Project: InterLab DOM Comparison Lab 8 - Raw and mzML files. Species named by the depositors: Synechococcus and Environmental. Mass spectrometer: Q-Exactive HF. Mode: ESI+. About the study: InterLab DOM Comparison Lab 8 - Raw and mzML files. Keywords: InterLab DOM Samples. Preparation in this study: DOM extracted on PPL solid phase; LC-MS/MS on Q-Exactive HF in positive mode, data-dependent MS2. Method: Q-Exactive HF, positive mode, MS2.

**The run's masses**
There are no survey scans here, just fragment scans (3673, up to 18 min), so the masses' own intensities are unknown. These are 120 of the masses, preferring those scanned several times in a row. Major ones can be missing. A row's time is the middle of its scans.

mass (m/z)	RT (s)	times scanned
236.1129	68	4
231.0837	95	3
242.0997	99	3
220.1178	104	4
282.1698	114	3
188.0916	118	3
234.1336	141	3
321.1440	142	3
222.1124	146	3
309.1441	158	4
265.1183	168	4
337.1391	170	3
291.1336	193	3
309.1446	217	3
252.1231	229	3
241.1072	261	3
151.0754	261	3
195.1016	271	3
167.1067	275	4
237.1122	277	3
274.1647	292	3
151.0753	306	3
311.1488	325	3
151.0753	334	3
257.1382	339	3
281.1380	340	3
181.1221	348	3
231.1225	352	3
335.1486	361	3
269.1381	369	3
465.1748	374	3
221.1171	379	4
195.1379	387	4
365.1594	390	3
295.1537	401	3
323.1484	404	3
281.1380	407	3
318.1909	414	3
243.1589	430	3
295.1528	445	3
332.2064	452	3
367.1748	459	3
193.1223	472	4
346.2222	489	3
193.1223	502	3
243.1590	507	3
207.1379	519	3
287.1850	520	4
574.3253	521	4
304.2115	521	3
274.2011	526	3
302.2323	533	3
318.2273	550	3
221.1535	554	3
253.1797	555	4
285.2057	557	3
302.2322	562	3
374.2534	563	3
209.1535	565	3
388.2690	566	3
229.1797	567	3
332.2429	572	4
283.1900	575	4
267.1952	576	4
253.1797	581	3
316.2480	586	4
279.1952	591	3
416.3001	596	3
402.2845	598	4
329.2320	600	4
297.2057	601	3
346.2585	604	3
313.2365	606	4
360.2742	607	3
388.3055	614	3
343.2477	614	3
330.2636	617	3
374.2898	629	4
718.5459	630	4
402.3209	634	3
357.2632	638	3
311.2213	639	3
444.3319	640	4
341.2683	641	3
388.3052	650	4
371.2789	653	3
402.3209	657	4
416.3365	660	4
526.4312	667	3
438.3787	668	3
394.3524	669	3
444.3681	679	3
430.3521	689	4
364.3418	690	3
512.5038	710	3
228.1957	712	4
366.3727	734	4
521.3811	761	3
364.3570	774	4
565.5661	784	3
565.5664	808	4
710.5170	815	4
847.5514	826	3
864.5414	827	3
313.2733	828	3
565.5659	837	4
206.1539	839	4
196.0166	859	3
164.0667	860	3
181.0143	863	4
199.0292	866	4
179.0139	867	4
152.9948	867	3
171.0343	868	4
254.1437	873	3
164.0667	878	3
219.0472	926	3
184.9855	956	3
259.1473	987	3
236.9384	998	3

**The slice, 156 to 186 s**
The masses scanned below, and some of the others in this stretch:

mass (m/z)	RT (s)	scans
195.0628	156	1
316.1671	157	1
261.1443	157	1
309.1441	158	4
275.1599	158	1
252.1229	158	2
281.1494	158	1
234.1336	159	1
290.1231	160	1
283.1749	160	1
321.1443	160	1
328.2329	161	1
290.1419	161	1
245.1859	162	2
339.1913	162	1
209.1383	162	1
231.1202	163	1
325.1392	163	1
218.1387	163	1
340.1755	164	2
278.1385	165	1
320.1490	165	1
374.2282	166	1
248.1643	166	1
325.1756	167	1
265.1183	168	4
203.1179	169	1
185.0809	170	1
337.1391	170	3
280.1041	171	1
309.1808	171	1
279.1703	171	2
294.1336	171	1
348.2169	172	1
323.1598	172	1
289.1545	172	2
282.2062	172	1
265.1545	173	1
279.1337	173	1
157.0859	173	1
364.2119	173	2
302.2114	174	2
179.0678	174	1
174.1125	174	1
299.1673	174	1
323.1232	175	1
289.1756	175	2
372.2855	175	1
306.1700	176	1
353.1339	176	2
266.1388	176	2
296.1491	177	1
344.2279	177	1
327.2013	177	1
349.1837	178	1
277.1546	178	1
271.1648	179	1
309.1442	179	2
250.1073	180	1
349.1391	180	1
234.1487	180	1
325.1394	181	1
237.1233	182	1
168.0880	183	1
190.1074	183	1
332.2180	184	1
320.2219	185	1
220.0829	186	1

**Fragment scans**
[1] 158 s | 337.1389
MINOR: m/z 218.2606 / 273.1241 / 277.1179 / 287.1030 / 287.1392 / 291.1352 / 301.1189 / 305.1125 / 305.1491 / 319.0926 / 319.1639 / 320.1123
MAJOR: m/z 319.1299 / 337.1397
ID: Best ion formula, uncertain: C16H21N2O6+.
Annotated peaks: 337.1397 C16H21N2O6+ precursor; 319.1299 C16H19N2O5+ (H2O lost); 301.1189 C16H17N2O4+ (2 H2O lost); 291.1352 C15H19N2O4+ (CH2O2 lost); 287.1030 C15H15N2O4+; 277.1179 C14H17N2O4+ (C2H4O2 lost); 273.1241 C15H17N2O3+ (CH2O2 + H2O lost)

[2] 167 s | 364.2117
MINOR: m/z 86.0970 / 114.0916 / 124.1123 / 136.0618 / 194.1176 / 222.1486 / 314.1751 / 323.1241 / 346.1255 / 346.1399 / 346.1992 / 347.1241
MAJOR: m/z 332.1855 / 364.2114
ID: Likely formula C20H29NO5 ([M+H]+, ion C20H30NO5+).
Annotated peaks: 364.2114 C20H30NO5+ precursor; 332.1855 C19H26NO4+ (CH4O lost); 314.1751 C19H24NO3+; 222.1486 C13H20NO2+ (C7H10O3 lost); 194.1176 C11H16NO2+ (C9H14O3 lost); 124.1123 C8H14N+; 114.0916 C6H12NO+; 86.0970 C5H12N+

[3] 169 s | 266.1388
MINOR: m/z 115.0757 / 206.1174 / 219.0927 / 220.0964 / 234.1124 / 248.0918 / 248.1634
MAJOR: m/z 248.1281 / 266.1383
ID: Composition C14H20NO4+; not identified further.
Annotated peaks: 266.1383 C14H20NO4+ precursor; 248.1281 C14H18NO3+ (H2O lost); 234.1124 C13H16NO3+ (CH4O lost); 220.0964 C12H14NO3+ (C2H6O lost); 206.1174 C12H16NO2+ (C2H4O2 lost); 115.0757 C6H11O2+ (C8H9NO2 lost)

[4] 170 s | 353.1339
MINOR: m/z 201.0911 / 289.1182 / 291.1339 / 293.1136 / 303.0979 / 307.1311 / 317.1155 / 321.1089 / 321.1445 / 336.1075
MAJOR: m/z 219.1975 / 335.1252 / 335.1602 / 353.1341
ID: Best ion formula, uncertain: C16H21N2O7+.
Annotated peaks: 353.1341 C16H21N2O7+ precursor; 336.1075 C16H18NO7+ (NH3 lost); 335.1252 C16H19N2O6+ (H2O lost); 321.1089 C15H17N2O6+ (CH4O lost); 303.0979 C15H15N2O5+; 293.1136 C14H17N2O5+ (C2H4O2 lost); 291.1339 C15H19N2O4+ (CH2O3 lost); 289.1182 C15H17N2O4+ (CH2O2 + H2O lost); 201.0911 C13H13O2+ (C3H8N2O5 lost)

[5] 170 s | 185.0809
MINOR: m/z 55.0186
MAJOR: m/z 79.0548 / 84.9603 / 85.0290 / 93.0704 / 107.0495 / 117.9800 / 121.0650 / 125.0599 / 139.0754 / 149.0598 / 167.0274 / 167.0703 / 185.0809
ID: Composition C9H13O4+; not identified further.
Annotated peaks: 185.0809 C9H13O4+ precursor; 167.0703 C9H11O3+ (H2O lost); 149.0598 C9H9O2+ (2 H2O lost); 139.0754 C8H11O2+ (CH2O2 lost); 125.0599 C7H9O2+ (C2H4O2 lost); 121.0650 C8H9O+ (CH2O2 + H2O lost); 107.0495 C7H7O+ (C2H6O3 lost); 93.0704 C7H9+ (C2H4O4 lost); 85.0290 C4H5O2+ (C5H8O2 lost); 79.0548 C6H7+ (C3H6O4 lost); 55.0186 C3H3O+ (C6H10O3 lost)

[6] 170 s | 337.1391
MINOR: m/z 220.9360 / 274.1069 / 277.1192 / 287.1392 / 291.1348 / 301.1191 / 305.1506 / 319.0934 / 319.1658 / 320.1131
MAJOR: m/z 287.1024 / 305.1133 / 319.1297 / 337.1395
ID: Best ion formula, uncertain: C16H21N2O6+.
Annotated peaks: 337.1395 C16H21N2O6+ precursor; 320.1131 C16H18NO6+ (NH3 lost); 319.1297 C16H19N2O5+ (H2O lost); 305.1133 C15H17N2O5+ (CH4O lost); 301.1191 C16H17N2O4+ (2 H2O lost); 291.1348 C15H19N2O4+ (CH2O2 lost); 287.1024 C15H15N2O4+; 277.1192 C14H17N2O4+ (C2H4O2 lost)

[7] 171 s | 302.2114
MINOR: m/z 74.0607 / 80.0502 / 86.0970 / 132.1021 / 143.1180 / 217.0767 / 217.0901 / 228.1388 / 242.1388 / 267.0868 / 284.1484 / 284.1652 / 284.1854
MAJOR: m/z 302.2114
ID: Best ion formula, uncertain: C19H28NO2+. A better scan would help confirm this.

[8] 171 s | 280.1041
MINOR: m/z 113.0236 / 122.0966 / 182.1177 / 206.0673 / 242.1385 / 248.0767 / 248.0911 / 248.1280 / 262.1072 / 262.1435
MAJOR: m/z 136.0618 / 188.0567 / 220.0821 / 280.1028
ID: Low-mass fragments fit 136.0618 C5H6N5+, 122.0966 C8H12N+, 113.0236 C5H5O3+. No confident formula. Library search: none.

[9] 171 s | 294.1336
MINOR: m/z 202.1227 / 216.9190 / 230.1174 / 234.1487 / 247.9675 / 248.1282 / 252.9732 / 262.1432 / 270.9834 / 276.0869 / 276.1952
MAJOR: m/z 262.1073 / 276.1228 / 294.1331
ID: Composition C15H20NO5+; not identified further.
Annotated peaks: 294.1331 C15H20NO5+ precursor; 276.1228 C15H18NO4+ (H2O lost); 262.1073 C14H16NO4+ (CH4O lost); 248.1282 C14H18NO3+ (CH2O2 lost); 230.1174 C14H16NO2+ (CH2O2 + H2O lost); 202.1227 C13H16NO+ (C2H4O4 lost)

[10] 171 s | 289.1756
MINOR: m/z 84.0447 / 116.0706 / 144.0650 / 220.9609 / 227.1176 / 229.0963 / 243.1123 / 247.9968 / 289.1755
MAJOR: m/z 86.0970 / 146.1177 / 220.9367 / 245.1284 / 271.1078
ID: Best ion formula, uncertain: C13H25N2O5+.

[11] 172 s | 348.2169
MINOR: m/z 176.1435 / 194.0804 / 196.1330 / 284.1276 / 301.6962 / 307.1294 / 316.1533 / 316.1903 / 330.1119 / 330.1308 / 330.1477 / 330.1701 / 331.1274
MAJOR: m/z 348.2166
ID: No confident formula. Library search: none.

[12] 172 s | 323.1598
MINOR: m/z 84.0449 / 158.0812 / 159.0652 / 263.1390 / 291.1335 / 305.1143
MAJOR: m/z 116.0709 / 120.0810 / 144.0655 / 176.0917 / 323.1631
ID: [M+H]+ of C16H22N2O5; probably COC(=O)CCC(NC(=O)C(N)Cc1ccccc1)C(=O)OC or a near isomer. Class: Carboxylic acids and derivatives.
Annotated peaks: 323.1631 C16H23N2O5+ precursor; 263.1390 C14H19N2O3+ (C2H4O2 lost); 176.0917 C7H14NO4+ (C9H9NO lost); 159.0652 C7H11O4+ (C9H12N2O lost); 158.0812 C7H12NO3+ (C9H11NO2 lost); 144.0655 C6H10NO3+ (C10H13NO2 lost); 120.0810 C8H10N+; 116.0709 C5H10NO2+; 84.0449 C4H6NO+

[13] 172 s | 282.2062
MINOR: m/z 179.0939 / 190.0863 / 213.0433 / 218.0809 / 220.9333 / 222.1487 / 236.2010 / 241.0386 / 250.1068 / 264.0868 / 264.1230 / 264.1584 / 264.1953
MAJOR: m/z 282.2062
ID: Best ion formula, uncertain: C16H28NO3+. The call may need more than this one scan.

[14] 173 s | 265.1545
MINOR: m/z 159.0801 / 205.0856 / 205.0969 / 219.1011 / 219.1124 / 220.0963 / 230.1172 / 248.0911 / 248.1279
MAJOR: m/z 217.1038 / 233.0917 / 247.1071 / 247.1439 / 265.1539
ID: Composition C14H21N2O3+; not identified further.

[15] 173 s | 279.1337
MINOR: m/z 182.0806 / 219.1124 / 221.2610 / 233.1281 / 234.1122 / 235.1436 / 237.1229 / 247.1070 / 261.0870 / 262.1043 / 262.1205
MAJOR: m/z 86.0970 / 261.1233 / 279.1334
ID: Likely formula C14H18N2O4 ([M+H]+, ion C14H19N2O4+).
Annotated peaks: 279.1334 C14H19N2O4+ precursor; 261.1233 C14H17N2O3+ (H2O lost); 237.1229 C12H17N2O3+ (C2H2O lost); 234.1122 C13H16NO3+ (CH3NO lost); 233.1281 C13H17N2O2+ (CH2O2 lost); 219.1124 C12H15N2O2+ (C2H4O2 lost); 86.0970 C5H12N+ (C9H7NO4 lost)

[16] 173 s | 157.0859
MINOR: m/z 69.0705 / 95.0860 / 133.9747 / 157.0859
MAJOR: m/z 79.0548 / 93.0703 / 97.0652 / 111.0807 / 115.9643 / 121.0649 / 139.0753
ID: Composition C8H13O3+; not identified further.
Annotated peaks: 157.0859 C8H13O3+ precursor; 139.0753 C8H11O2+ (H2O lost); 121.0649 C8H9O+ (2 H2O lost); 111.0807 C7H11O+ (CH2O2 lost); 97.0652 C6H9O+ (C2H4O2 lost); 95.0860 C7H11+ (CH2O3 lost); 93.0703 C7H9+ (CH2O2 + H2O lost); 79.0548 C6H7+ (C2H6O3 lost); 69.0705 C5H9+ (C3H4O3 lost)

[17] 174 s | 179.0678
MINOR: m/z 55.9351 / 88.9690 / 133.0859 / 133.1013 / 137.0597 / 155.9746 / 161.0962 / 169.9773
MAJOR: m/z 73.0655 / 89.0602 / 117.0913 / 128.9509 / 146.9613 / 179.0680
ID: Composition C8H12NaO3+; not identified further. This ion alone may not settle the call.

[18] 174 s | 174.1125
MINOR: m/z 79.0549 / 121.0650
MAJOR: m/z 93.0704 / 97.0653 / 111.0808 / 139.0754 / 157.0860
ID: Level 3: related to the [M+NH4]+ ion of gamma-Octanolactone, CCCCC1CCC(=O)O1, with +O -H2 (+13.9793 Da). 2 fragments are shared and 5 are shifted. Ion C8H16NO3+, neutral C8H12O3. Likely change: CH2 oxidized to a carbonyl. The scaffold is a hypothesis.
Annotated peaks: 157.0860 C8H13O3+ (NH3 lost); 139.0754 C8H11O2+ (H2O + NH3 lost); 121.0650 C8H9O+ (2 H2O + NH3 lost); 111.0808 C7H11O+ (CH5NO2 lost); 97.0653 C6H9O+ (C2H7NO2 lost); 79.0549 C6H7+

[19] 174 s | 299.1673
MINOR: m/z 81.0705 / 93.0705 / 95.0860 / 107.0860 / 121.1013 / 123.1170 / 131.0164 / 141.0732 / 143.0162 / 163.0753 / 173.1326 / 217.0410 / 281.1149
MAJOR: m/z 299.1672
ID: Best ion formula, uncertain: C16H27O3S+.
Annotated peaks: 299.1672 C16H27O3S+ precursor; 173.1326 C13H17+; 163.0753 C10H11O2+; 143.0162 C6H7O2S+ (C10H20O lost); 141.0732 C8H13S+ (C8H14O3 lost); 131.0164 C5H7O2S+ (C11H20O lost); 123.1170 C9H15+ (C7H12O3S lost); 121.1013 C9H13+ (C7H14O3S lost); 107.0860 C8H11+ (C8H16O3S lost); 95.0860 C7H11+; 93.0705 C7H9+; 81.0705 C6H9+

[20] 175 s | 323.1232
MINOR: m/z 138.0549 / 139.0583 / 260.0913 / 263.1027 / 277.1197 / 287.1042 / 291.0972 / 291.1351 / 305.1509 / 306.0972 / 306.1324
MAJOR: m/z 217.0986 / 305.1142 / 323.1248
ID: Best ion formula, uncertain: C15H19N2O6+. A better scan would help confirm this.
Annotated peaks: 323.1248 C15H19N2O6+ precursor; 306.0972 C15H16NO6+ (NH3 lost); 305.1142 C15H17N2O5+ (H2O lost); 291.0972 C14H15N2O5+ (CH4O lost); 287.1042 C15H15N2O4+ (2 H2O lost); 277.1197 C14H17N2O4+ (CH2O2 lost); 263.1027 C13H15N2O4+ (C2H4O2 lost); 217.0986 C12H13N2O2+ (C3H6O4 lost); 138.0549 C7H8NO2+ (C8H11NO4 lost)

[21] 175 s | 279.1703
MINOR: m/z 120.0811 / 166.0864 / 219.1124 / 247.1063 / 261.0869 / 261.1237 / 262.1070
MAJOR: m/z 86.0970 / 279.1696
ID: [M+H]+ of C15H22N2O3; a weak lead is H-Leu-Phe-OH, CC(C)CC(N)C(=O)NC(Cc1ccccc1)C(=O)O or something close to it.
Possible structures for C15H22N2O3 [M+H]+ (probability): H-Leu-Phe-OH, CC(C)CC(N)C(=O)NC(Cc1ccccc1)C(=O)O: 26%; H-Ile-Phe, CCC(C)C(N)C(=O)NC(Cc1ccccc1)C(=O)O: 7%; not listed: 67%
Annotated peaks: 279.1696 C15H23N2O3+ precursor; 219.1124 C12H15N2O2+ (C3H8O lost); 166.0864 C9H12NO2+ (C6H11NO lost); 120.0811 C8H10N+ (C7H13NO3 lost); 86.0970 C5H12N+ (C10H11NO3 lost)

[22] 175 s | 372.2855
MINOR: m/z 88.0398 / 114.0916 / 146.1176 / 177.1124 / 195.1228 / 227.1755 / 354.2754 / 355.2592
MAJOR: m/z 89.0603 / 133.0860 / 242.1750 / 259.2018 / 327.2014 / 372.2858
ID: Best ion formula, uncertain: C19H38N3O4+.
Annotated peaks: 372.2858 C19H38N3O4+ precursor; 355.2592 C19H35N2O4+ (NH3 lost); 354.2754 C19H36N3O3+ (H2O lost); 259.2018 C13H27N2O3+ (C6H11NO lost); 242.1750 C13H24NO3+ (C6H14N2O lost); 227.1755 C12H23N2O2+ (C7H15NO2 lost); 146.1176 C7H16NO2+; 114.0916 C6H12NO+; 88.0398 C3H6NO2+

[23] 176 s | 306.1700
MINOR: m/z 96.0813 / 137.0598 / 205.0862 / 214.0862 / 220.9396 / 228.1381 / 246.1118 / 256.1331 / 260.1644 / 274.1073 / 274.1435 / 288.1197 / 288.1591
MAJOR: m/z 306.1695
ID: Likely formula C17H23NO4 ([M+H]+, ion C17H24NO4+).
Possible structures for C17H23NO4 [M+H]+ (probability): COC1CC=C2CCN3CCCC4(O)COC(=O)C=C4C23C1: 21%; COC1CC=C2CCN3CCCC4(CO)OC(=O)C=C4C23C1: 6%; CCC1=CC2CC3(OC(=O)C=C13)C1CCC(C(OC)OC)N21: 4%; COC(=O)CCC1CC2=CC(=O)OC23CC1N1CCCCC13 (in silico): 3%; not listed: 66%
Annotated peaks: 306.1695 C17H24NO4+ precursor; 288.1591 C17H22NO3+ (H2O lost); 274.1435 C16H20NO3+ (CH4O lost); 260.1644 C16H22NO2+ (CH2O2 lost); 256.1331 C16H18NO2+; 228.1381 C15H18NO+ (C2H6O3 lost); 205.0862 C12H13O3+ (C5H11NO lost); 137.0598 C8H9O2+ (C9H15NO2 lost); 96.0813 C6H10N+

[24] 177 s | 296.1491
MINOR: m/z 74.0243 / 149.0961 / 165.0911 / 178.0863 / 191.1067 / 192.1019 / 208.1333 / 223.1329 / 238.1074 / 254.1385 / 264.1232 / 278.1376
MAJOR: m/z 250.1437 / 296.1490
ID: Composition C15H22NO5+; not identified further.
Annotated peaks: 296.1490 C15H22NO5+ precursor; 264.1232 C14H18NO4+ (CH4O lost); 254.1385 C13H20NO4+ (C2H2O lost); 250.1437 C14H20NO3+ (CH2O2 lost); 238.1074 C12H16NO4+ (C3H6O lost); 223.1329 C13H19O3+ (C2H3NO2 lost); 208.1333 C12H18NO2+ (C3H4O3 lost); 192.1019 C11H14NO2+ (C4H8O3 lost); 191.1067 C12H15O2+ (C3H7NO3 lost); 178.0863 C10H12NO2+ (C5H10O3 lost); 165.0911 C10H13O2+ (C5H9NO3 lost); 149.0961 C10H13O+ (C5H9NO4 lost); 74.0243 C2H4NO2+

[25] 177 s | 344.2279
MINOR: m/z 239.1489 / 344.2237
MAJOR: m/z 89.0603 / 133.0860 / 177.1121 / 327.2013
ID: Best structure, with high confidence: heptaethylene glycol, OCCOCCOCCOCCOCCOCCOCCO (C14H30O8, [M+NH4]+).
Possible structures for C14H30O8 [M+NH4]+ (probability): heptaethylene glycol, OCCOCCOCCOCCOCCOCCOCCO: 96%; not listed: 4%
Annotated peaks: 327.2013 C14H31O8+ (NH3 lost); 239.1489 C10H23O6+ (piece *OCCOCCOCCOCCOCCO); 177.1121 C8H17O4+ (piece *CCOCCOCCOCCO); 133.0860 C6H13O3+ (piece *CCOCCOCCO); 89.0603 C4H9O2+ (piece *CCOCCO)

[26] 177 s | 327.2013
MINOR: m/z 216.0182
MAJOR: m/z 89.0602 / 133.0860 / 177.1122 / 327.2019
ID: Appears at about the same time as scan 25, and together they fit one molecule, C14H30O8, as [M+NH4]+ there and [M+H]+ here. The ion is then C14H31O8+.
Annotated peaks: 327.2019 C14H31O8+ precursor; 177.1122 C8H17O4+ (C6H14O4 lost); 133.0860 C6H13O3+ (C8H18O5 lost); 89.0602 C4H9O2+

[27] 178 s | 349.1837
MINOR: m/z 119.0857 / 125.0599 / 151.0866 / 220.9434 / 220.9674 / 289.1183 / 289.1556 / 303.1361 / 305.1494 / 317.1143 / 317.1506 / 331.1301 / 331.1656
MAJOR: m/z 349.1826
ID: Comes out with scan 25, and the two masses fit one molecule, C14H30O8, as [M+NH4]+ there and [M+Na]+ here. From this scan alone: Low-mass fragments fit 151.0866 C8H11N2O+, 125.0599 C7H9O2+, 119.0857 C9H11+. No confident formula. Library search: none.

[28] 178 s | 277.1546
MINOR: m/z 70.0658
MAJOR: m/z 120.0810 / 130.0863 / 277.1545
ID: Composition C15H21N2O3+; not identified further. Class: Carboxylic acids and derivatives.
Annotated peaks: 277.1545 C15H21N2O3+ precursor; 130.0863 C6H12NO2+ (C9H9NO lost); 120.0810 C8H10N+ (C7H11NO3 lost); 70.0658 C4H8N+

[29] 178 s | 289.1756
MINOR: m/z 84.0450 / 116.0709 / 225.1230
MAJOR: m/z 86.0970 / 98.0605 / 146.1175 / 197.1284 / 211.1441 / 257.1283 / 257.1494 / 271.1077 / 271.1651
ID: Likely formula C13H24N2O5 ([M+H]+, ion C13H25N2O5+). Class: Carboxylic acids and derivatives.
Possible structures for C13H24N2O5 [M+H]+ (probability): COC(=O)CCC(N)C(=O)NC(CC(C)C)C(=O)OC (in silico): 13%; not listed: 87%
Annotated peaks: 271.1651 C13H23N2O4+ (H2O lost); 257.1494 C12H21N2O4+ (CH4O lost); 225.1230 C11H17N2O3+; 211.1441 C11H19N2O2+ (C2H6O3 lost); 197.1284 C10H17N2O2+ (C3H8O3 lost); 146.1175 C7H16NO2+ (C6H9NO3 lost); 116.0709 C5H10NO2+ (C8H15NO3 lost); 98.0605 C5H8NO+ (C8H17NO4 lost); 86.0970 C5H12N+; 84.0450 C4H6NO+

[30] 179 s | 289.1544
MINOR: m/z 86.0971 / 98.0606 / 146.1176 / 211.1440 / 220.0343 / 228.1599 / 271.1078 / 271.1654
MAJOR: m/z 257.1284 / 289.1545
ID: Likely formula C16H20N2O3 ([M+H]+, ion C16H21N2O3+). A better scan would help confirm this.
Annotated peaks: 289.1545 C16H21N2O3+ precursor; 257.1284 C15H17N2O2+ (CH4O lost); 146.1176 C7H16NO2+ (C9H5NO lost); 98.0606 C5H8NO+ (C11H13NO2 lost); 86.0971 C5H12N+

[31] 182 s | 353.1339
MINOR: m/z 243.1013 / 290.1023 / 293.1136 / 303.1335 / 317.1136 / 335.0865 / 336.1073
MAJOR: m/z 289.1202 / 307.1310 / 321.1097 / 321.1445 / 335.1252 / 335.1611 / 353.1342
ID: Best ion formula, uncertain: C16H21N2O7+.
Annotated peaks: 353.1342 C16H21N2O7+ precursor; 335.1252 C16H19N2O6+ (H2O lost); 321.1097 C15H17N2O6+ (CH4O lost); 317.1136 C16H17N2O5+ (2 H2O lost); 293.1136 C14H17N2O5+ (C2H4O2 lost); 290.1023 C15H16NO5+ (CH5NO2 lost); 243.1013 C15H15O3+ (CH6N2O4 lost)

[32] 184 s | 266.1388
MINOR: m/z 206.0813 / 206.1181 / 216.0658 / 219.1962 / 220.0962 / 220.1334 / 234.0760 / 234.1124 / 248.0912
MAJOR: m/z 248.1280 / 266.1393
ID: Composition C14H20NO4+; not identified further.
Annotated peaks: 266.1393 C14H20NO4+ precursor; 248.1280 C14H18NO3+ (H2O lost); 234.1124 C13H16NO3+ (CH4O lost); 220.1334 C13H18NO2+ (CH2O2 lost); 206.1181 C12H16NO2+ (C2H4O2 lost); 206.0813 C11H12NO3+ (C3H8O lost)

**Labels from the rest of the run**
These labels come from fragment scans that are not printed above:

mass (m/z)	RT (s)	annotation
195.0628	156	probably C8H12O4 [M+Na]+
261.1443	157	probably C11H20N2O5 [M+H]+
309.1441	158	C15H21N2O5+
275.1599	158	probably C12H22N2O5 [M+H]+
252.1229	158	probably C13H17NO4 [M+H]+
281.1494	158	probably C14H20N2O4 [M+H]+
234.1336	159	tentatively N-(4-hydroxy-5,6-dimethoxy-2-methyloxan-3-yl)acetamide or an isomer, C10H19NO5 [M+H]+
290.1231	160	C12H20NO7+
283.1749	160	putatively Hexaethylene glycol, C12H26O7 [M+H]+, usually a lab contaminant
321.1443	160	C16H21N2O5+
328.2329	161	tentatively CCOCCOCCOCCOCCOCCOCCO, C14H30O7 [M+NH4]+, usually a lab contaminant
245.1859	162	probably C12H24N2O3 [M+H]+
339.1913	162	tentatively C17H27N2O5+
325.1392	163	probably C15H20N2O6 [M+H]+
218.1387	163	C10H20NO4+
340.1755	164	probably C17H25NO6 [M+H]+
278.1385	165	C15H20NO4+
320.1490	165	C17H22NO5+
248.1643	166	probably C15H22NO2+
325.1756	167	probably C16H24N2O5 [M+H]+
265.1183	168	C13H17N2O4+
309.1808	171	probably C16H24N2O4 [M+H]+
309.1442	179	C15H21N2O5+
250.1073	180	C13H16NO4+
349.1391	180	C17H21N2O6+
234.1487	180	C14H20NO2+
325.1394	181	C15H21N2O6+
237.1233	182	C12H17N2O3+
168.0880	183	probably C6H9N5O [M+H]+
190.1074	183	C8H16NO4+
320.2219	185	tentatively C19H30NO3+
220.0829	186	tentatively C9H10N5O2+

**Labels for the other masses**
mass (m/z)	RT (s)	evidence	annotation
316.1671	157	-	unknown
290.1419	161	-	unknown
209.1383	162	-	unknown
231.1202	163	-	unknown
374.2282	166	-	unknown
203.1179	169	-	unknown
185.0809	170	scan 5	C9H13O4+
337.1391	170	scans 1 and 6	tentatively C16H21N2O6+
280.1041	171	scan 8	unknown
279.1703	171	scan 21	tentatively H-Leu-Phe-OH or an isomer, C15H22N2O3 [M+H]+
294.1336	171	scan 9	C15H20NO5+
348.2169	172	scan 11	unknown
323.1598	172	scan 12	likely COC(=O)CCC(NC(=O)C(N)Cc1ccccc1)C(=O)OC or an isomer, C16H22N2O5 [M+H]+
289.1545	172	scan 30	probably C16H20N2O3 [M+H]+
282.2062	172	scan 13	tentatively C16H28NO3+
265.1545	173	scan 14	probably C14H21N2O3+
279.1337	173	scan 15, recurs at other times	probably C14H18N2O4 [M+H]+ (perhaps background, or a peak's tail)
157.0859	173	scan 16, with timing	probably [M+H]+ of the molecule that gives 174.1125 (C8H12O3)
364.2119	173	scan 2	probably C20H29NO5 [M+H]+
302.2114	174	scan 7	tentatively C19H28NO2+
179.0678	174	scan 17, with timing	probably [M+Na]+ of the molecule that gives 174.1125 (C8H12O3)
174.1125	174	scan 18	probably C8H12O3 [M+NH4]+
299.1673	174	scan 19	tentatively C16H27O3S+
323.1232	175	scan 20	tentatively C15H19N2O6+
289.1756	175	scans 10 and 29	probably C13H24N2O5 [M+H]+
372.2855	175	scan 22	tentatively C19H38N3O4+
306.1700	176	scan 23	probably C17H23NO4 [M+H]+
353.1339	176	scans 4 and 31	tentatively C16H21N2O7+
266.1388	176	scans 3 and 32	C14H20NO4+
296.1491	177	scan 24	C15H22NO5+
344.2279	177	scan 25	heptaethylene glycol, C14H30O8 [M+NH4]+, usually a lab contaminant
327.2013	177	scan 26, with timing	probably [M+H]+ of the molecule that gives 344.2279 (heptaethylene glycol), usually a lab contaminant
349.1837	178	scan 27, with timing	probably [M+Na]+ of the molecule that gives 344.2279 (heptaethylene glycol), usually a lab contaminant
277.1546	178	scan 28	C15H21N2O3+
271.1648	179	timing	probably [M+H-H2O]+ of the molecule that gives 289.1756 (C13H24N2O5)
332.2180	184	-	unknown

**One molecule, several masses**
- At 174 s, 3 masses probably come from one molecule, C8H12O3: 174.1125 [M+NH4]+, 157.0859 [M+H]+ and 179.0678 [M+Na]+.
- At 175 s, 2 masses probably come from one molecule, C13H24N2O5: 289.1756 [M+H]+ and 271.1648 [M+H-H2O]+.
- At 177 s, 3 masses probably come from one molecule, heptaethylene glycol (C14H30O8), usually a lab contaminant: 344.2279 [M+NH4]+, 327.2013 [M+H]+ and 349.1837 [M+Na]+.